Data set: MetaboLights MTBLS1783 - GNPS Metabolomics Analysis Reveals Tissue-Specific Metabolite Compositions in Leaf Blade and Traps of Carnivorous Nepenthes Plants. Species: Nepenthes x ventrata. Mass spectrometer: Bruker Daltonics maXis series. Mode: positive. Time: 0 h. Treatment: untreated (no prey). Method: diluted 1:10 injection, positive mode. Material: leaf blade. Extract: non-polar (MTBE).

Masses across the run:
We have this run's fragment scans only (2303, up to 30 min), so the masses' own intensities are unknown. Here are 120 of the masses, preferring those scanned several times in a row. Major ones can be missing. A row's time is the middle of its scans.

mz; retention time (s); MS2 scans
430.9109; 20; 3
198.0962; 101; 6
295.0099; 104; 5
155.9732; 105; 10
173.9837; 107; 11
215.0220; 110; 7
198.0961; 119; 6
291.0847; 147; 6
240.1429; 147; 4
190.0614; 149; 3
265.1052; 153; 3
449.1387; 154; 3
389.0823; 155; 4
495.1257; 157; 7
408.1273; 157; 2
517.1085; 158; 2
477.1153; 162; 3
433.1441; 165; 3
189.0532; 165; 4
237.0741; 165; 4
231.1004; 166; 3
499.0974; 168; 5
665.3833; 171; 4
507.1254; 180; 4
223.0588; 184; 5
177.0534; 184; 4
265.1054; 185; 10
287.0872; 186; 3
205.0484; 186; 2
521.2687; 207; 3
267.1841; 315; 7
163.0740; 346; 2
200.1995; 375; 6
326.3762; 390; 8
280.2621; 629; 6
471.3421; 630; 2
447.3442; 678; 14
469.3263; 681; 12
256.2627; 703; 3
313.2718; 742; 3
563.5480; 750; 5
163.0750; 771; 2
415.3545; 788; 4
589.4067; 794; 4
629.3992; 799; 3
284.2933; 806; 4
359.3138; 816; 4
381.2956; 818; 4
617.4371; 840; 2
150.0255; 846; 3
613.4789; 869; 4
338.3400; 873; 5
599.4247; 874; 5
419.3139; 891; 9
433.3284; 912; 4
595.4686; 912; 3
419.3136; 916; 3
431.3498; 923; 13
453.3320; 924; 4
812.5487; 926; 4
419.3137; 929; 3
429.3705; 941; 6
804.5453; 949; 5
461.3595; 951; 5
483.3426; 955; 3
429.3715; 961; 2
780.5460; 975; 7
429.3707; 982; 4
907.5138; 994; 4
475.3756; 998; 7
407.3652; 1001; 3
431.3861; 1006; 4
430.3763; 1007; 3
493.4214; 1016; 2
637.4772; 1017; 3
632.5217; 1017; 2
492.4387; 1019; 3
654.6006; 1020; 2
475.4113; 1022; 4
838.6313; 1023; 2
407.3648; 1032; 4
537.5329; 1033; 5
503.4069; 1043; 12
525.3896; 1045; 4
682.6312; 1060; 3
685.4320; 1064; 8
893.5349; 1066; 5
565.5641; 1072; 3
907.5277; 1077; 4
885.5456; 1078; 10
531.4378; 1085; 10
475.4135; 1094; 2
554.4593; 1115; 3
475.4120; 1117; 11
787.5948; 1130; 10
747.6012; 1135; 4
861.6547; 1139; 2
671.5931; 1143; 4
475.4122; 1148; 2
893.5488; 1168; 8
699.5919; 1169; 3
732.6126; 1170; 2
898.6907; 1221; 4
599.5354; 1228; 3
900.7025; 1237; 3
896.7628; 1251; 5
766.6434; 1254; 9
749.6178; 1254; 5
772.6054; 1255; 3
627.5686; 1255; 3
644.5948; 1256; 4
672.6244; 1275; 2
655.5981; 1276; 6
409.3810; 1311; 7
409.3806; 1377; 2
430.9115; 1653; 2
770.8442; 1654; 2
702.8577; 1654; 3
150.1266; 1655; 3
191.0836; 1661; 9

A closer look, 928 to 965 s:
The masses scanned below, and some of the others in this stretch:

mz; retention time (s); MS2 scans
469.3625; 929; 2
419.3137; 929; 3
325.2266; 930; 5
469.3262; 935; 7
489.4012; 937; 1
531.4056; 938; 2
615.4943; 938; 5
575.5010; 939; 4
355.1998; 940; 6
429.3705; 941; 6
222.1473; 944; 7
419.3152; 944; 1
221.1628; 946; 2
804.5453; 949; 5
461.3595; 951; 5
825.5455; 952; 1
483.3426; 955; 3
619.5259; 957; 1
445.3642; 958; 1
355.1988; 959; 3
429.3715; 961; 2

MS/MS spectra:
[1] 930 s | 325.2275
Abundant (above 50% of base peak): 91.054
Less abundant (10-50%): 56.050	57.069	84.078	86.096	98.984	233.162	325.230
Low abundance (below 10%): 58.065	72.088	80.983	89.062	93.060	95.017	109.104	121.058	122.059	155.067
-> Likely Denatonium, CC[N+](CC)(CC(=O)Nc1c(C)cccc1C)Cc1ccccc1 (C21H29N2O, [M]+).
Chance of each structure for C21H29N2O [M]+: Denatonium, CC[N+](CC)(CC(=O)Nc1c(C)cccc1C)Cc1ccccc1, p=0.84; none of these, p=0.16
Peak assignments: 325.230 precursor; 122.059 C7H8NO+; 91.054 C7H7+ benzyl/tropylium; 86.096 C5H12N+; 58.065 C3H8N+; 57.069 C4H9+; 56.050 C3H6N+

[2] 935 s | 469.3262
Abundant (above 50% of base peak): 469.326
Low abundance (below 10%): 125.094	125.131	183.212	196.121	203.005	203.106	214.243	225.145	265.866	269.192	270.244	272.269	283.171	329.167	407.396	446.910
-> Best ion formula, uncertain: C28H46NaO4+. This scan alone may not settle the call.

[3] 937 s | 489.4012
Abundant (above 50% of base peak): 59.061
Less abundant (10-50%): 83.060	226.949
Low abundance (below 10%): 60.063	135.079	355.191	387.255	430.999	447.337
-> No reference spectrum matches. Candidate ion formulas, none certain: C30H53N2O3+, score 0.09. Low-mass fragments fit 83.060 C4H7N2+, 59.061 C2H7N2+.

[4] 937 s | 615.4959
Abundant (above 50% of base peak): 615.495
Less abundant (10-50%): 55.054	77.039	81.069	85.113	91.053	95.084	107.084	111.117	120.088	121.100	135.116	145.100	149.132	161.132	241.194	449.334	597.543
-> C39H67O5+; most likely C39H66O5 as [M+H]+. No structure assigned. This scan alone may not settle the call.
Peak assignments: 615.495 precursor; 241.194 C18H25+; 161.132 C12H17+; 149.132 C11H17+; 145.100 C11H13+; 135.116 C10H15+; 121.100 C9H13+; 111.117 C8H15+; 95.084 C7H11+; 91.053 C7H7+; 81.069 C6H9+; 77.039 C6H5+; 55.054 C4H7+

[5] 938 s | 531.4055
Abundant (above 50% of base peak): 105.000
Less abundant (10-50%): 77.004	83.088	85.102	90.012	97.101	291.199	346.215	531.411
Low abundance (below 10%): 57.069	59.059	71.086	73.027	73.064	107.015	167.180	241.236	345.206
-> C30H59O5S+; most likely C30H58O5S as [M+H]+. No structure assigned.
Chance of each structure for C30H58O5S [M+H]+: Didodecyl 3,3'-sulphinylbispropionate, CCCCCCCCCCCCOC(=O)CC[S+]([O-])CCC(=O)OCCCCCCCCCCCC, p=0.17; CCCCCCCCCCCCOC(=O)CCSCCC(=O)OCCCCCCC(O)CCCCC, p=0.14; CCCCCCCCCCCCOC(=O)CCSCCC(=O)OCCCCCCCCCCCCO (in silico), p=0.07; none of these, p=0.62
Peak assignments: 531.411 precursor; 291.199 C15H31O3S+; 167.180 C12H23+; 105.000 C3H5O2S+; 97.101 C7H13+; 85.102 C6H13+; 73.064 C4H9O+; 73.027 C3H5O2+; 71.086 C5H11+; 57.069 C4H9+

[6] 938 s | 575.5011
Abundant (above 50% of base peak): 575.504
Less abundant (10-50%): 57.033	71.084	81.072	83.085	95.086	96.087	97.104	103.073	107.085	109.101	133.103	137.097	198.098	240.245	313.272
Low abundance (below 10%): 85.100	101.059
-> Ion formula C37H67O4+; adduct and structure open. This scan alone may not settle the call.
Peak assignments: 575.504 precursor; 313.272 C19H37O3+; 137.097 C9H13O+; 109.101 C8H13+; 107.085 C8H11+; 101.059 C5H9O2+; 95.086 C7H11+; 85.100 C6H13+; 83.085 C6H11+; 57.033 C3H5O+

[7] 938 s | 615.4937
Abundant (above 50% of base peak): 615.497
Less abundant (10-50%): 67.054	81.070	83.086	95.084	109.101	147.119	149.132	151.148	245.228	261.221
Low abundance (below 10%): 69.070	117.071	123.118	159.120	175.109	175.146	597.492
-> C39H67O5+; most likely C39H66O5 as [M+H]+. No structure assigned.
Peak assignments: 615.497 precursor; 261.221 C18H29O+; 151.148 C11H19+; 149.132 C11H17+; 123.118 C9H15+; 117.071 C9H9+; 109.101 C8H13+; 95.084 C7H11+; 83.086 C6H11+; 81.070 C6H9+; 69.070 C5H9+; 67.054 C5H7+

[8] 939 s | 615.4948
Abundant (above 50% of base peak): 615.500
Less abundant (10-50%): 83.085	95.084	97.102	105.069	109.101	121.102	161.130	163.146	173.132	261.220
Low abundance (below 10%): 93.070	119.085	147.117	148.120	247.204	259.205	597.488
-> C39H67O5+; most likely C39H66O5 as [M+H]+. No structure assigned. Likely class: Glycerolipids.
Peak assignments: 615.500 precursor; 597.488 C39H65O4+ (loss of H2O); 261.220 C18H29O+; 259.205 C18H27O+; 247.204 C17H27O+; 173.132 C13H17+; 147.117 C11H15+; 121.102 C9H13+; 119.085 C9H11+; 109.101 C8H13+; 105.069 C8H9+; 97.102 C7H13+; 95.084 C7H11+; 93.070 C7H9+; 83.085 C6H11+

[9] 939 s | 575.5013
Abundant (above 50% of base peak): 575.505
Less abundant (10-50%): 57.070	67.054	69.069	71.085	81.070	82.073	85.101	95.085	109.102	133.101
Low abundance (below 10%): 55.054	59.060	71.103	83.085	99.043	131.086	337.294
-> Ion formula C37H67O4+; adduct and structure open. This scan alone may not settle the call.
Peak assignments: 575.505 precursor; 133.101 C10H13+; 131.086 C10H11+; 109.102 C8H13+; 99.043 C5H7O2+; 95.085 C7H11+; 85.101 C6H13+; 83.085 C6H11+; 81.070 C6H9+; 71.085 C5H11+; 69.069 C5H9+; 67.054 C5H7+; 57.070 C4H9+; 55.054 C4H7+

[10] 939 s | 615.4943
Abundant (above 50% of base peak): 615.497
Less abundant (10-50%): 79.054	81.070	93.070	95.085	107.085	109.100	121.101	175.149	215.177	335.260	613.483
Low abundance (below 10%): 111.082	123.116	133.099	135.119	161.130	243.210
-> Best ion formula, uncertain: C39H67O5+.
Peak assignments: 615.497 precursor; 335.260 C21H35O3+; 243.210 C18H27+; 175.149 C13H19+; 123.116 C9H15+; 121.101 C9H13+; 109.100 C8H13+; 107.085 C8H11+; 95.085 C7H11+; 93.070 C7H9+; 81.070 C6H9+; 79.054 C6H7+

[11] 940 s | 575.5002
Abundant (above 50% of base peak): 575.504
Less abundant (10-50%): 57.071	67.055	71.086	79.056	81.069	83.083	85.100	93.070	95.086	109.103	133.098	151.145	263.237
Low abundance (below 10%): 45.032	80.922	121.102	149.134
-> Ion formula C37H67O4+; adduct and structure open.

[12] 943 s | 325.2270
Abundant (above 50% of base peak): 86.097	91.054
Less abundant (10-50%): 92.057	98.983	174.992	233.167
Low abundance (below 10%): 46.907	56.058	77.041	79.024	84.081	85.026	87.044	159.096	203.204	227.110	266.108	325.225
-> Best ion formula, uncertain: C21H29N2O+. This scan alone may not settle the call.
Peak assignments: 325.225 precursor; 91.054 C7H7+; 86.097 C5H12N+; 84.081 C5H10N+

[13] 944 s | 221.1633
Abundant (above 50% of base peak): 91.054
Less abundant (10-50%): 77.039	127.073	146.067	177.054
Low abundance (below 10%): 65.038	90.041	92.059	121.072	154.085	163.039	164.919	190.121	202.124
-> C13H21N2O+; most likely C13H20N2O as [M+H]+. No structure assigned.
Chance of each structure for C13H20N2O [M+H]+: 1-(4-benzylmorpholin-2-yl)-N-methylmethanamine, CNCC1CN(Cc2ccccc2)CCO1, p=0.16; CC1NCCN(Cc2ccccc2)CC1O (in silico), p=0.03; OCC1CCN(Cc2ccccc2)CCN1 (in silico), p=0.03; none of these, p=0.78
Peak assignments: 190.121 C12H16NO+ (loss of CH5N); 91.054 C7H7+; 77.039 C6H5+; 65.038 C5H5+

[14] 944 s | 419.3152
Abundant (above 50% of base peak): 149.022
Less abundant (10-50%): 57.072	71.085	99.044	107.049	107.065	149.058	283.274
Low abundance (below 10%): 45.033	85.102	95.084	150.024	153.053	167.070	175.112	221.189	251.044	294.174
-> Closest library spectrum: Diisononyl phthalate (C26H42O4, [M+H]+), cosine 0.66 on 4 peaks; too weak to name it. Candidate ion formulas, none certain: C26H43O4+, score 0.22. Low-mass fragments fit 85.102 C6H13+, 71.085 C5H11+, 45.033 C2H5O+.

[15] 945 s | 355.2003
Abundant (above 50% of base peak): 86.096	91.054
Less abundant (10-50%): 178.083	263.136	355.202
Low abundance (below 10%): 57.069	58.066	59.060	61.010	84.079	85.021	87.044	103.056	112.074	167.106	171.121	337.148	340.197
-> Ion formula C21H27N2O3+; adduct and structure open. This scan alone may not settle the call.
Peak assignments: 355.202 precursor; 167.106 C10H15O2+; 91.054 C7H7+; 87.044 C4H7O2+; 86.096 C5H12N+; 59.060 C2H7N2+; 58.066 C3H8N+; 57.069 C4H9+

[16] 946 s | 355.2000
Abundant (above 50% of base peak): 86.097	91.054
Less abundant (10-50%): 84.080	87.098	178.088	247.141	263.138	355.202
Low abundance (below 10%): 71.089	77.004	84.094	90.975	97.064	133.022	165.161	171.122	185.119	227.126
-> Ion formula C21H27N2O3+; adduct and structure open. This scan alone may not settle the call.
Peak assignments: 355.202 precursor; 263.138 C14H19N2O3+ (loss of C7H8); 97.064 C6H9O+; 91.054 C7H7+; 86.097 C5H12N+; 84.080 C5H10N+

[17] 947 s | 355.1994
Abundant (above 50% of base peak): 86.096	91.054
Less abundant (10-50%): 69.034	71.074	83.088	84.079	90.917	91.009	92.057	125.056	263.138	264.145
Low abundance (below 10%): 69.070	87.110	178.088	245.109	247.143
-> Ion formula C21H27N2O3+; adduct and structure open. This scan alone may not settle the call.
Peak assignments: 264.145 C14H20N2O3+•; 263.138 C14H19N2O3+ (loss of C7H8); 247.143 C14H19N2O2+; 91.054 C7H7+; 86.096 C5H12N+; 69.070 C5H9+; 69.034 C4H5O+

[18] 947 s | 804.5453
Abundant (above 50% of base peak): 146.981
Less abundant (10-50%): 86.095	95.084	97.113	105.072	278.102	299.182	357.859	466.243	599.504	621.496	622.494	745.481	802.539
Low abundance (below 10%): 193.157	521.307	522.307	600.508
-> Probably PC 36:4, C44H80NO8P, as [M+Na]+.
Peak assignments: 745.481 C41H71NaO8P+ (loss of C3H9N); 299.182 C14H28NaO5+; 278.102 C14H16NO5+; 146.981 C2H5NaO4P+

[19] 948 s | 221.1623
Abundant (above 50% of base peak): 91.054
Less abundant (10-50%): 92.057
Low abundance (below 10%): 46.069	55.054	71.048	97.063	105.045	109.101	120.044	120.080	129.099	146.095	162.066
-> Best ion formula, uncertain: C13H21N2O+.
Peak assignments: 120.080 C8H10N+; 120.044 C7H6NO+; 109.101 C8H13+; 105.045 C6H5N2+; 91.054 C7H7+; 55.054 C4H7+

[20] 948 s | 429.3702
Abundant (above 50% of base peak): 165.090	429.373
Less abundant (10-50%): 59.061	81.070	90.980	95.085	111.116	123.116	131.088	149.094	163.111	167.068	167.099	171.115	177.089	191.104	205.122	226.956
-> Best ion formula, uncertain: C29H49O2+.
Peak assignments: 429.373 precursor; 205.122 C13H17O2+; 171.115 C13H15+; 165.090 C10H13O2+; 163.111 C11H15O+; 123.116 C9H15+; 111.116 C8H15+; 95.085 C7H11+; 81.070 C6H9+

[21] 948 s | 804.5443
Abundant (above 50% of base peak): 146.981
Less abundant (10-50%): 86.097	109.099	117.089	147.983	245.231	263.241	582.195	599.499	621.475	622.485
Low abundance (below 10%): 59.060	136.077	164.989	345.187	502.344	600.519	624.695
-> C44H80NNaO8P+; most likely C44H80NO8P as [M+Na]+. No structure assigned.
Peak assignments: 146.981 C2H5NaO4P+; 86.097 C5H12N+

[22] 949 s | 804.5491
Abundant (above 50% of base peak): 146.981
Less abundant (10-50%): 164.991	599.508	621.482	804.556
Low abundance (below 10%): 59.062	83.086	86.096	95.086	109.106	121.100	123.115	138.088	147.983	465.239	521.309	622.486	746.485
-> Probably PC 36:4, C44H80NO8P, as [M+Na]+. This scan alone may not settle the call.
Peak assignments: 804.556 precursor; 164.991 C2H7NaO5P+; 146.981 C2H5NaO4P+; 138.088 C6H13NNaO+; 121.100 C9H13+; 95.086 C7H11+; 86.096 C5H12N+; 83.086 C6H11+

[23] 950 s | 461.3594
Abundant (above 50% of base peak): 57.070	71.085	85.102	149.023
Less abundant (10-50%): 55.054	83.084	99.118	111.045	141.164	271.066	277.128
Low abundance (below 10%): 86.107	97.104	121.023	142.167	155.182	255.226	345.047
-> Tentatively CC(C)CCCCCCCCOC(=O)c1ccccc1C(=O)OCCCCCCCC(C)C or a related isomer (C29H48O4, [M+H]+). Likely class: Benzene and substituted derivatives.
Chance of each structure for C29H48O4 [M+H]+: CC(C)CCCCCCCCOC(=O)c1ccccc1C(=O)OCCCCCCCC(C)C, p=0.16; 1-O-decyl 2-O-undecyl benzene-1,2-dicarboxylate, CCCCCCCCCCCOC(=O)c1ccccc1C(=O)OCCCCCCCCCC, p=0.08; CC(C)CCCCCCCCCCOC(=O)c1ccccc1C(=O)OCCCCCC(C)C, p=0.05; 1-O-decyl 2-O-(9-methyldecyl) benzene-1,2-dicarboxylate, CCCCCCCCCCOC(=O)c1ccccc1C(=O)OCCCCCCCCC(C)C, p=0.04; 2-O-(8-methylnonyl) 1-O-undecyl benzene-1,2-dicarboxylate, CCCCCCCCCCCOC(=O)c1ccccc1C(=O)OCCCCCCCC(C)C, p=0.03; none of these, p=0.64
Peak assignments: 149.023 C8H5O3+; 141.164 C10H21+; 99.118 C7H15+; 85.102 C6H13+; 71.085 C5H11+; 57.070 C4H9+; 55.054 C4H7+

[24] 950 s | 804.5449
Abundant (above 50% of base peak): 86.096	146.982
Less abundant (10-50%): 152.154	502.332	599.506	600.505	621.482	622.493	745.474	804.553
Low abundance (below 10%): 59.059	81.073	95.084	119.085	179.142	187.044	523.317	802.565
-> C44H80NNaO8P+; most likely C44H80NO8P as [M+Na]+. No structure assigned. Likely class: Glycerophospholipids.
Peak assignments: 804.553 precursor; 745.474 C41H71NaO8P+ (loss of C3H9N); 600.505 C33H72NNaO4P+; 179.142 C12H19O+; 146.982 C2H5NaO4P+; 119.085 C9H11+; 95.084 C7H11+; 86.096 C5H12N+

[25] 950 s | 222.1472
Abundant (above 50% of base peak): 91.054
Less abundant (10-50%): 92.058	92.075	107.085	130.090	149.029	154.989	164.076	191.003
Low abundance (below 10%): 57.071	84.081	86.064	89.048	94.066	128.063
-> Best ion formula, uncertain: C13H20NO2+.
Peak assignments: 107.085 C8H11+; 94.066 C6H8N+; 91.054 C7H7+; 84.081 C5H10N+; 57.071 C4H9+

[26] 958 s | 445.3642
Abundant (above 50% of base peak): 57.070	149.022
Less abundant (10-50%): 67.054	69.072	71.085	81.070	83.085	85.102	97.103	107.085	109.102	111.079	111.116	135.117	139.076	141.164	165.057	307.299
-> Best ion formula, uncertain: C29H49O3+.
Peak assignments: 307.299 C21H39O+; 149.022 C8H5O3+; 141.164 C10H21+; 135.117 C10H15+; 111.116 C8H15+; 111.079 C7H11O+; 107.085 C8H11+; 85.102 C6H13+; 83.085 C6H11+; 81.070 C6H9+; 71.085 C5H11+; 67.054 C5H7+; 57.070 C4H9+

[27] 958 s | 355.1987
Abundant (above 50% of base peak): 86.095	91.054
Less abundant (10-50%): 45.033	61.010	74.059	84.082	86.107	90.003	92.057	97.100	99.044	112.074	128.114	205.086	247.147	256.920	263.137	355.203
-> Best ion formula, uncertain: C21H27N2O3+.
Peak assignments: 355.203 precursor; 263.137 C14H19N2O3+ (loss of C7H8); 247.147 C19H19+; 205.086 C12H13O3+; 112.074 C6H10NO+; 99.044 C5H7O2+; 97.100 C7H13+; 91.054 C7H7+; 86.095 C5H12N+; 74.059 C3H8NO+; 45.033 C2H5O+

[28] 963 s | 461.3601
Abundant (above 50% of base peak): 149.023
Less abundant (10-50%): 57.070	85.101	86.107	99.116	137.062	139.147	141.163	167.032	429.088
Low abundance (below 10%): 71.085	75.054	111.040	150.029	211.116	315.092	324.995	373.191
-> C29H49O4+; most likely C29H48O4 as [M+H]+. No structure assigned.
Peak assignments: 149.023 C8H5O3+; 141.163 C10H21+; 139.147 C10H19+; 99.116 C7H15+; 85.101 C6H13+; 71.085 C5H11+; 57.070 C4H9+

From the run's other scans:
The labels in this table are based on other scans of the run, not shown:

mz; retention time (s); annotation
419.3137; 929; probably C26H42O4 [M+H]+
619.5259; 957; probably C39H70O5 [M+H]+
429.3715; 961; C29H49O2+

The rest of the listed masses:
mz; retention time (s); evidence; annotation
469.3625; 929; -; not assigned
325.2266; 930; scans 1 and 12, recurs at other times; likely Denatonium, C21H29N2O [M]+, usually a lab contaminant (perhaps background, or a peak's tail)
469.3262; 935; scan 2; tentatively C28H46NaO4+
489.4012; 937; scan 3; not assigned
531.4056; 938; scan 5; probably C30H58O5S [M+H]+
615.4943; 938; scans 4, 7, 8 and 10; probably C39H66O5 [M+H]+
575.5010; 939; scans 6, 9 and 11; probably C37H67O4+
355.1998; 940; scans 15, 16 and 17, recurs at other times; probably C21H27N2O3+ (perhaps background, or a peak's tail)
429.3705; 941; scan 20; tentatively C29H49O2+
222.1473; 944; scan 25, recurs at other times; tentatively C13H20NO2+ (perhaps background, or a peak's tail)
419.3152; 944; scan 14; not assigned
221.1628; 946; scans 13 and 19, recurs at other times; probably C13H20N2O [M+H]+ (perhaps background, or a peak's tail)
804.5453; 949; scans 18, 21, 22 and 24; likely PC 36:4, C44H80NO8P [M+Na]+
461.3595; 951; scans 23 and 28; tentatively CC(C)CCCCCCCCOC(=O)c1ccccc1C(=O)OCCCCCCCC(C)C or an isomer, C29H48O4 [M+H]+, usually a lab contaminant
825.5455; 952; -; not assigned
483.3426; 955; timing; probably [M+Na]+ of the molecule that gives 461.3595 (C29H48O4), usually a lab contaminant
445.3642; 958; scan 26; tentatively C29H49O3+
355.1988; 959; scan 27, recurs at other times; tentatively C21H27N2O3+ (perhaps background, or a peak's tail)

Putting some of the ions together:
- At 951 s, 2 masses probably come from one molecule, tentatively CC(C)CCCCCCCCOC(=O)c1ccccc1C(=O)OCCCCCCCC(C)C or an isomer (C29H48O4), usually a lab contaminant: 461.3595 [M+H]+ and 483.3426 [M+Na]+.